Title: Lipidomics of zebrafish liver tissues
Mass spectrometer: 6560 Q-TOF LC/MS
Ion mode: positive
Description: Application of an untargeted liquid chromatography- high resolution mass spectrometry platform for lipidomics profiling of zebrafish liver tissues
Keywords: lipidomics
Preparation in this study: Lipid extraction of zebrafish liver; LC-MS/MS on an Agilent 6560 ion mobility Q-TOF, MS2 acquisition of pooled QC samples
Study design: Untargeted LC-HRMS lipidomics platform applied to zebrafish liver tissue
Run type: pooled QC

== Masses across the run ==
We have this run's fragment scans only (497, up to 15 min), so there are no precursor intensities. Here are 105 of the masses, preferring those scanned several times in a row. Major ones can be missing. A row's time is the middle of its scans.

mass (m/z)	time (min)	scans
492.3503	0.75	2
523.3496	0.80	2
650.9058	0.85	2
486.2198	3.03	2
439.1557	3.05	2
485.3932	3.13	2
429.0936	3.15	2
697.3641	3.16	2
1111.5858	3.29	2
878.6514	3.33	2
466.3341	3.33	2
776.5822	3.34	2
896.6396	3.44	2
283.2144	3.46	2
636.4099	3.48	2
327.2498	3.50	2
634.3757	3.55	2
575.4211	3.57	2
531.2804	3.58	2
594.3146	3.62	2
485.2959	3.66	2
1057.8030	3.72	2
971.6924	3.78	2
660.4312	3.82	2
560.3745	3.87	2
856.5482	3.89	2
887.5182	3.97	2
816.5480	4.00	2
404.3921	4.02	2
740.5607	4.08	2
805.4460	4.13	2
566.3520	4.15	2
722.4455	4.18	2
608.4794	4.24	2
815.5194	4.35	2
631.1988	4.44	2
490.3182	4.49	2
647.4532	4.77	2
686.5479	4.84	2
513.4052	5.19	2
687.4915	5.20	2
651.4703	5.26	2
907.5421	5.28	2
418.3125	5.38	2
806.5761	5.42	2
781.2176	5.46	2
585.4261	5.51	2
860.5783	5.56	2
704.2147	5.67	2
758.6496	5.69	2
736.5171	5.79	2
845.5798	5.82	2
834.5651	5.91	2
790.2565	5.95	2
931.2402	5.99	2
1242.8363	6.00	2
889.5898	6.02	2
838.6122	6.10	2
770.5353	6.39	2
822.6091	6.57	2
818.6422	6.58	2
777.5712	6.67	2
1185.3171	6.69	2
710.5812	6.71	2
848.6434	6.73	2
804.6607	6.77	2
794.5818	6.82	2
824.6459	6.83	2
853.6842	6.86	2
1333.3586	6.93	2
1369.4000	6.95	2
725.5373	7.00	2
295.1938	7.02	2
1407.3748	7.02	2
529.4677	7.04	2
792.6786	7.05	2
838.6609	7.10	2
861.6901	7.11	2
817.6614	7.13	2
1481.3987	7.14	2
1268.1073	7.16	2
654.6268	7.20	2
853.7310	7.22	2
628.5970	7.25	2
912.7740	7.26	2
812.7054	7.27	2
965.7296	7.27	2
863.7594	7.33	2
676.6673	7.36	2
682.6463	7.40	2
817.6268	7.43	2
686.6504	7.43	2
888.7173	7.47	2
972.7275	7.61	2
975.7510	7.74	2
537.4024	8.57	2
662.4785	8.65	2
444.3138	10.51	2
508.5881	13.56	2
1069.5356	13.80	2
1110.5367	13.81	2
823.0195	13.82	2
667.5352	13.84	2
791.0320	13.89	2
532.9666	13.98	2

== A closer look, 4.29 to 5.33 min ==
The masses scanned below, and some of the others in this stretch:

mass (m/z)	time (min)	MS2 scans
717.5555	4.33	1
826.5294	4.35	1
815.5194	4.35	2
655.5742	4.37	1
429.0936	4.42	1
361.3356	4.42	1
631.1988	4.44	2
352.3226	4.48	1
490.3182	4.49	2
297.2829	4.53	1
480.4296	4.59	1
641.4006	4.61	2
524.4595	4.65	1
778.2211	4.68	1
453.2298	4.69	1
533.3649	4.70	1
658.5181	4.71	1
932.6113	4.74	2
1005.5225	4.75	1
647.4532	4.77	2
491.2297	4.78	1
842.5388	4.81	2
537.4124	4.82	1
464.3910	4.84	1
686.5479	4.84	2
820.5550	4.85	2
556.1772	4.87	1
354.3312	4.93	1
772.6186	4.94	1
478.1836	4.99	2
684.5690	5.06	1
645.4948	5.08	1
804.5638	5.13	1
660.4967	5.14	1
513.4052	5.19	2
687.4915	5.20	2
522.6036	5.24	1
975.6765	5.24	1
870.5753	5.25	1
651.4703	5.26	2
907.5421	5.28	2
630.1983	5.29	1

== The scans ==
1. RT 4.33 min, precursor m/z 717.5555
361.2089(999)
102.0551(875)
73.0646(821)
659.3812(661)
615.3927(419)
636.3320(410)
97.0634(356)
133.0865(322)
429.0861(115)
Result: Low-mass fragments fit 133.0865 C6H13O3+, 102.0551 C4H8NO2+.

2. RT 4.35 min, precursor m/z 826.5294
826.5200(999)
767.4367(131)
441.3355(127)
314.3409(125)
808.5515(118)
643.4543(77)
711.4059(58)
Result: Likely formula C42H78NO11P ([M+Na]+, ion C42H78NNaO11P+). This ion alone may not settle the call. Confidence 0.72.
Peak formulas, by exact mass:
- 314.3409 C20H44NO+
- 711.4059 C35H63NNaO10P+•
- 826.5200 precursor

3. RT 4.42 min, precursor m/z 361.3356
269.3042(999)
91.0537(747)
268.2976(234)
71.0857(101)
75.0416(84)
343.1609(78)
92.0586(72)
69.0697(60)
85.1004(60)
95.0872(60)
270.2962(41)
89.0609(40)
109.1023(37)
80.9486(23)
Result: Ion formula probably C21H45O4+. This scan alone may not settle the call.

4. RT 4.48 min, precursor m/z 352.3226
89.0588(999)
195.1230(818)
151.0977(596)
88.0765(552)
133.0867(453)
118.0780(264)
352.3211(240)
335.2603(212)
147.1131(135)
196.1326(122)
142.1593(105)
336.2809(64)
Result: Ion formula probably C22H42NO2+. This ion alone may not settle the call.

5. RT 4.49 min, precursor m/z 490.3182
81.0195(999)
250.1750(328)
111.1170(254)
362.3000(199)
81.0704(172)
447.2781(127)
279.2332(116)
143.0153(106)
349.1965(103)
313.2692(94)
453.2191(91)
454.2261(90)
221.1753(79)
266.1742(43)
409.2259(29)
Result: Low-mass fragments fit 111.1170 C8H15+, 81.0704 C6H9+.

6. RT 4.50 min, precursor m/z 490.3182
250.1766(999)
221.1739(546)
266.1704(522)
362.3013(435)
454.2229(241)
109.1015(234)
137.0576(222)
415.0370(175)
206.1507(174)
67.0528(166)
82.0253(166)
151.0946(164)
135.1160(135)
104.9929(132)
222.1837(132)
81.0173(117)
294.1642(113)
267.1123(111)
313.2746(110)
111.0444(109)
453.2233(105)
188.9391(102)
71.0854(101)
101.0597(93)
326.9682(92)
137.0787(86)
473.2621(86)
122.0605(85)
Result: Low-mass fragments fit 135.1160 C10H15+, 122.0605 C7H8NO+, 111.0444 C6H7O2+, 109.1015 C8H13+, 71.0854 C5H11+.

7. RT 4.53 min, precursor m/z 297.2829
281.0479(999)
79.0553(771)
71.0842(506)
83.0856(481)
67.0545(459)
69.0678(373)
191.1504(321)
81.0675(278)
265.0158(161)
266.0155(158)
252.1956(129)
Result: Ion formula probably C19H37O2+. Some main peaks are unassigned, so the spectrum may be mixed.

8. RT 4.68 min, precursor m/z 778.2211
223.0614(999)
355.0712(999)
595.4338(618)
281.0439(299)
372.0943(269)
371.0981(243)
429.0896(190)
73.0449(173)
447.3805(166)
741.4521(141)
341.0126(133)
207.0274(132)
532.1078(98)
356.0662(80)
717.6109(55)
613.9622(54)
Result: Likely siloxane background ion. This scan alone may not settle the call. Confidence 0.93.

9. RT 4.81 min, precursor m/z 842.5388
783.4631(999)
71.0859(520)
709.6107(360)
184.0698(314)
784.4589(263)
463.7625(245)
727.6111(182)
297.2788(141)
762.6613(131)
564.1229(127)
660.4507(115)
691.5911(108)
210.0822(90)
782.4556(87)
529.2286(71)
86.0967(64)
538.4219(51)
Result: Ion formula probably C46H78NNaO9P+.

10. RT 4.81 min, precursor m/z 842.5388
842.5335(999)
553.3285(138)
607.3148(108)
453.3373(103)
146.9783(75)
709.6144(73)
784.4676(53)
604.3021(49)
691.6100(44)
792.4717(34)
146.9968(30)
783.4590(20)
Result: A weak lead: PC 38:7;O, C46H78NO9P, [M+Na]+. Confidence 0.55.
Peak formulas, by exact mass:
- 453.3373 C30H45O3+
- 783.4590 C43H69NaO9P+ (loss of C3H9N)
- 784.4676 C43H70NaO9P+•
- 842.5335 precursor

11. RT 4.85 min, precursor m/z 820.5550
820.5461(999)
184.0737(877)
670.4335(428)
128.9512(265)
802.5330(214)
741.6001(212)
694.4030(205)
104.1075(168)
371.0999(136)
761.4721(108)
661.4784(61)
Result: Appears at about the same time as scan 10, and the two masses fit one molecule, C46H78NO9P, as [M+Na]+ there and [M+H]+ here. Probably PC 38:7;O, C46H78NO9P, as [M+H]+. Confidence 0.74.
Peak formulas, by exact mass:
- 104.1075 C5H14NO+
- 184.0737 C5H15NO4P+
- 694.4030 C37H61NO9P+
- 761.4721 C43H70O9P+ (loss of C3H9N)
- 802.5330 C46H77NO8P+ (loss of H2O)
- 820.5461 precursor

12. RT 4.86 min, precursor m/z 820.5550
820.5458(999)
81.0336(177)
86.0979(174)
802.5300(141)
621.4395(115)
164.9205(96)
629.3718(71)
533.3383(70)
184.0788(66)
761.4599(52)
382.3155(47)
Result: Elutes with scan 10, and the two masses fit one molecule, C46H78NO9P, as [M+Na]+ there and [M+H]+ here. That would make the ion C46H79NO9P+.

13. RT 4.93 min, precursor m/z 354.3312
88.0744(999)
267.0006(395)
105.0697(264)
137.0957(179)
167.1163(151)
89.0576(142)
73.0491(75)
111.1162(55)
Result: Low-mass fragments fit 111.1162 C8H15+, 105.0697 C8H9+.

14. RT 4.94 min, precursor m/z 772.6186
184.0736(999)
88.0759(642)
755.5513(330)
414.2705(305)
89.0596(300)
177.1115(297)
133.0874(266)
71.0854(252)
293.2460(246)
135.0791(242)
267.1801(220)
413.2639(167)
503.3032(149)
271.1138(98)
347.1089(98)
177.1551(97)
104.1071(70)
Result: Low-mass fragments fit 104.1071 C5H14NO+, 89.0596 C4H9O2+, 88.0759 C4H10NO+, 71.0854 C5H11+.

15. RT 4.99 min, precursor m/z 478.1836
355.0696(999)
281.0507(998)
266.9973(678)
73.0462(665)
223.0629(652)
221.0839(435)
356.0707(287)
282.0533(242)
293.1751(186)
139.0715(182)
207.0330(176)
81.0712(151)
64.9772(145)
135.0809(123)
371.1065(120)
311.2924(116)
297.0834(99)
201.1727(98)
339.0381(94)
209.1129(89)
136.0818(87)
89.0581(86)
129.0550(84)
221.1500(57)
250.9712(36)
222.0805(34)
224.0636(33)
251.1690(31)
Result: Low-mass fragments fit 135.0809 C9H11O+, 129.0550 C6H9O3+.

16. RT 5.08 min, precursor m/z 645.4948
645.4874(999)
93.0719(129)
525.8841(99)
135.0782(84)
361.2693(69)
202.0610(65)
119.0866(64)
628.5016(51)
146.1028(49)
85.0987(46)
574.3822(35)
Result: Ion formula probably C34H70NaO9+. This ion alone may not settle the call.

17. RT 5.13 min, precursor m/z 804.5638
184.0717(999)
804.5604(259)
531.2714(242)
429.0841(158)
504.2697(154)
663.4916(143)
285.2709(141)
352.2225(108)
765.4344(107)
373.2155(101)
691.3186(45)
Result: phosphatidylcholine; PC 38:7; C46H78NO8P; [M+H]+.
Peak formulas, by exact mass:
- 352.2225 C16H35NO5P+
- 504.2697 C24H43NO8P+
- 531.2714 C29H42NO6P+•
- 804.5604 precursor

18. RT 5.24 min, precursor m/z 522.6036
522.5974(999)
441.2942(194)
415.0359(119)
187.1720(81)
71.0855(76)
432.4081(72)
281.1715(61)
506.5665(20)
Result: Ion formula probably C36H76N+. This scan alone may not settle the call.

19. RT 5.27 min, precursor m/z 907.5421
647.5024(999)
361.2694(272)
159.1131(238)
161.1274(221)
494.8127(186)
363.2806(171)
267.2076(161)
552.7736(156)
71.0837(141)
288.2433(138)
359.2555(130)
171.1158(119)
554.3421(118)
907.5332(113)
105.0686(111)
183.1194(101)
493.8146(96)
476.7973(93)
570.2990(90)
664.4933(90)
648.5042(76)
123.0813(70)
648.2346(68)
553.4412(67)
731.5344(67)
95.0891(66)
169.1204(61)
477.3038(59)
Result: Probably PI 40:8, C49H79O13P, as [M+H]+. Confidence 0.74.
Peak formulas, by exact mass:
- 123.0813 C8H11O+
- 171.1158 C13H15+
- 267.2076 C13H32O3P+
- 288.2433 C20H32O+•
- 359.2555 C23H35O3+
- 477.3038 C24H45O9+
- 554.3421 C30H50O9+•
- 907.5332 precursor

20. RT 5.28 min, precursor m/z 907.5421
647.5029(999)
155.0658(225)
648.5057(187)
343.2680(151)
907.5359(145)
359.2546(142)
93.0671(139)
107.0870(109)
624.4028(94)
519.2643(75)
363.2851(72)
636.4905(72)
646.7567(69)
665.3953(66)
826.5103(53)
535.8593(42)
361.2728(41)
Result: Probably PI 40:8, C49H79O13P, as [M+H]+. Confidence 0.79.
Peak formulas, by exact mass:
- 361.2728 C23H37O3+
- 907.5359 precursor

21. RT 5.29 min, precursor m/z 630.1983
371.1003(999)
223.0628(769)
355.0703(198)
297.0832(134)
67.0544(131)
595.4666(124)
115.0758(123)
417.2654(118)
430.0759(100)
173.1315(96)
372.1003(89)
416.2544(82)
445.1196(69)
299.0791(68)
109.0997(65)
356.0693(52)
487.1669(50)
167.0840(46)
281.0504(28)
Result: Likely siloxane background ion. This scan alone may not settle the call. Confidence 0.93.

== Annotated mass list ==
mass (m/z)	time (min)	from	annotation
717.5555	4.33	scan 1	no label
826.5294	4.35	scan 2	probably C42H78NO11P [M+Na]+
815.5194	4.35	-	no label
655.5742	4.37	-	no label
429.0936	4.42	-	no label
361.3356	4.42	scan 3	tentatively C21H45O4+
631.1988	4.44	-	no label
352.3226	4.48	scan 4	tentatively C22H42NO2+
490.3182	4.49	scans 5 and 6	no label
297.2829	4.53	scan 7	tentatively C19H37O2+ (the spectrum may be mixed)
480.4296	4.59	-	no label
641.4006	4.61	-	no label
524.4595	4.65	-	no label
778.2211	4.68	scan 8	probably a siloxane background ion
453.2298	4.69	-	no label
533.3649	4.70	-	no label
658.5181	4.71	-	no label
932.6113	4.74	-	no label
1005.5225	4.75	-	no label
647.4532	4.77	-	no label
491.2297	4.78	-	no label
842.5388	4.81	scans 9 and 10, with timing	probably [M+Na]+ of the molecule that gives 820.5550 (likely PC 38:7;O)
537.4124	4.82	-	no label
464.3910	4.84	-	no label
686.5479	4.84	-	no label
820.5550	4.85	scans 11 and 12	likely PC 38:7;O, C46H78NO9P [M+H]+
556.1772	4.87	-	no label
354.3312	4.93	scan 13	no label
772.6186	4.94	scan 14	no label
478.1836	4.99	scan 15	no label
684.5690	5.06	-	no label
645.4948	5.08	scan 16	tentatively C34H70NaO9+
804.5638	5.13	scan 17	PC 38:7, C46H78NO8P [M+H]+
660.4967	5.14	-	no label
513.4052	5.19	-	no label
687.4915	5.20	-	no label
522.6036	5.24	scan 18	tentatively C36H76N+
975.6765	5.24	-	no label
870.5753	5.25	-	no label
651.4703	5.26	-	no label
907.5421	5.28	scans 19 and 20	likely PI 40:8, C49H79O13P [M+H]+
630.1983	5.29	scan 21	probably a siloxane background ion

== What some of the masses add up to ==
- At 4.85 min, 2 masses probably come from one molecule, likely PC 38:7;O (C46H78NO9P): 820.5550 [M+H]+ and 842.5388 [M+Na]+.